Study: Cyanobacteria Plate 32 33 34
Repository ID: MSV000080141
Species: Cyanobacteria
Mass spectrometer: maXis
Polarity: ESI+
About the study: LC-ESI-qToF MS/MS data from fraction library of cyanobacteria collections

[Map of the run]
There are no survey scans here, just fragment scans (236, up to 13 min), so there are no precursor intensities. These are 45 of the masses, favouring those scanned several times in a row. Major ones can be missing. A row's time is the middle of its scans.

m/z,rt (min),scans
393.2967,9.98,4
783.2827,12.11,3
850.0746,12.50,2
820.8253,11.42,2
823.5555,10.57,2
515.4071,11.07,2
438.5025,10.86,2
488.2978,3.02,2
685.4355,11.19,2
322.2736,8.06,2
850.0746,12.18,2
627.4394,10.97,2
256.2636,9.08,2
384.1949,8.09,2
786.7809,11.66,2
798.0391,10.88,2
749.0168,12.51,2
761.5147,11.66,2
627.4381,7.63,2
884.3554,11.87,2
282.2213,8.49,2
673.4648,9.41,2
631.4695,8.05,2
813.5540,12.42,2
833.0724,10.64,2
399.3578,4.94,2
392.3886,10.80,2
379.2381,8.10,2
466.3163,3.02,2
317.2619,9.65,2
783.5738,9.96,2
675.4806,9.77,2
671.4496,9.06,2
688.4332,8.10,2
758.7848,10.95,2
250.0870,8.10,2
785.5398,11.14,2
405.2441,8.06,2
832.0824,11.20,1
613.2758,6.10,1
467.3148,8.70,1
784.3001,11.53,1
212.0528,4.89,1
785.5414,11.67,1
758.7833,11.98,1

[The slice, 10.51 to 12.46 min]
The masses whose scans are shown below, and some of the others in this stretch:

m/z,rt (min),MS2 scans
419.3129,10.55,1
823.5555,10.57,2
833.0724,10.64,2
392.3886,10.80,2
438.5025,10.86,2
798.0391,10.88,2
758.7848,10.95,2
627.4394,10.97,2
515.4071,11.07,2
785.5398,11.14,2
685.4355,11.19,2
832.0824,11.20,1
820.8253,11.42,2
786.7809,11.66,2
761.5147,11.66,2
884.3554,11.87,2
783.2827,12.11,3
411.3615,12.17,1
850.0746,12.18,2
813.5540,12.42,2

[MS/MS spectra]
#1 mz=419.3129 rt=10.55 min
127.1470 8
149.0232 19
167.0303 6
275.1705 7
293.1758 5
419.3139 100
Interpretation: Peaks explained: 293.1758 C17H25O4+, 149.0232 C8H5O3+, 127.1470 C9H19+. C26H43O4+; most likely C26H42O4 as [M+H]+. No structure assigned. Class: Benzene and substituted derivatives.
Candidates for C26H42O4 [M+H]+, with the chance of each:
  Diisononyl phthalate, CC(C)CCCCCCOC(=O)c1ccccc1C(=O)OCCCCCCC(C)C 17%
  Bis(3,5,5-trimethylhexyl) phthalate, CC(CCOC(=O)c1ccccc1C(=O)OCCC(C)CC(C)(C)C)CC(C)(C)C 7%
  Di(2,6-dimethyl-4-heptyl) phthalate, CC(C)CC(CC(C)C)OC(=O)c1ccccc1C(=O)OC(CC(C)C)CC(C)C 3%
  something else 73%

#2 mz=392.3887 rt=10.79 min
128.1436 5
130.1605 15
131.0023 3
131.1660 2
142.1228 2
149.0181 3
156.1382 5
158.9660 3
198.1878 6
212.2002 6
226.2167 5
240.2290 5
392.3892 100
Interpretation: Ion formula probably C26H50NO+. A better scan would help confirm this.

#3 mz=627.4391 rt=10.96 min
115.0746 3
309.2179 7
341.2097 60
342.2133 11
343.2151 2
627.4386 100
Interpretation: Formula candidates: C37H59N2O6+ 0.10.

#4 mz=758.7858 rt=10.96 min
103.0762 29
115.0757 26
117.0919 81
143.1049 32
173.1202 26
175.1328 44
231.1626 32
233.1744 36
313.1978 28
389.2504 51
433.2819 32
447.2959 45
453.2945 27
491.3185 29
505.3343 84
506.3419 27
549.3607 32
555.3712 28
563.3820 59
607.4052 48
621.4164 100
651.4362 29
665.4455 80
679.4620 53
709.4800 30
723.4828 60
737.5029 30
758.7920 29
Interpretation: By mass alone: 117.0919 C6H13O2+, 115.0757 C6H11O2+, 103.0762 C5H11O2+.

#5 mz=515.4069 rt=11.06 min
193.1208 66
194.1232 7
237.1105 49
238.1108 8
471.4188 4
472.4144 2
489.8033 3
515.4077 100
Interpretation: Formula candidates: C28H55N2O6+ 0.14.

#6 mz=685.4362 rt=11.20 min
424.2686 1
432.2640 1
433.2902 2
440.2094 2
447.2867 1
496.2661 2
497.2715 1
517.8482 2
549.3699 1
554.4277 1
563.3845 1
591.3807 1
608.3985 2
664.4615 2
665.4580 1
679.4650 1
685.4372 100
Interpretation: Ion formula probably C42H63NaO4P+. Another ion of the same compound would help confirm this.

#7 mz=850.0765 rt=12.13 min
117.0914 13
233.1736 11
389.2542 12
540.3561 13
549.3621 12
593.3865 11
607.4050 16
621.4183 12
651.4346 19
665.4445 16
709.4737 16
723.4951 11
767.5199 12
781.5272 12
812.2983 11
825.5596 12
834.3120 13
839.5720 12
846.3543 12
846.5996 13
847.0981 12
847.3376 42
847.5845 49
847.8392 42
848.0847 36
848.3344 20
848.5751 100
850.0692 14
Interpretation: By mass alone: 117.0914 C6H13O2+.

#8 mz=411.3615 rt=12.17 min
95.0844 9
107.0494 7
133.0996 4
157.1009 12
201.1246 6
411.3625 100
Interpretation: Assigned product ions: 157.1009 C12H13+, 107.0494 C7H7O+, 95.0844 C7H11+. Ion formula probably C29H47O+.

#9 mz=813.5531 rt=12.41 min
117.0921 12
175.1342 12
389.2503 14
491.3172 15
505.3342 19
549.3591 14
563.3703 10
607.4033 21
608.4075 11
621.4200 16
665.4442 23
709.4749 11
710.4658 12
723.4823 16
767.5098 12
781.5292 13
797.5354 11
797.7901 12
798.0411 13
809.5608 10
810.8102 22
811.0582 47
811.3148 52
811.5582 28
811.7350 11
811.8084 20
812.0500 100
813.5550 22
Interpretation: Mass differences fit CH4O to 781.5292, C2H6O to 767.5098.

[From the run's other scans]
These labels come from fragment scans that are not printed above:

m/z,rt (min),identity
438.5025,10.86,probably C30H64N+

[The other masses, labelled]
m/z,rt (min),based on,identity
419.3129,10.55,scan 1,probably C26H42O4 [M+H]+
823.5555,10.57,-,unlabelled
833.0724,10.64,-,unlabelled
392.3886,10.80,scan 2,tentatively C26H50NO+
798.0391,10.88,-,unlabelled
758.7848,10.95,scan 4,unlabelled
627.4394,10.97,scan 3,unlabelled
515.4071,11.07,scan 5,unlabelled
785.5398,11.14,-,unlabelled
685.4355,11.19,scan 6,tentatively C42H63NaO4P+
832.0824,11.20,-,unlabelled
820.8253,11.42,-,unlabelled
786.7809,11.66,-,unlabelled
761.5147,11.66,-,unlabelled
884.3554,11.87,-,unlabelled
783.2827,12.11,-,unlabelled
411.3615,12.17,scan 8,tentatively C29H47O+
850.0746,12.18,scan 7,unlabelled
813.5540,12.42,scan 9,unlabelled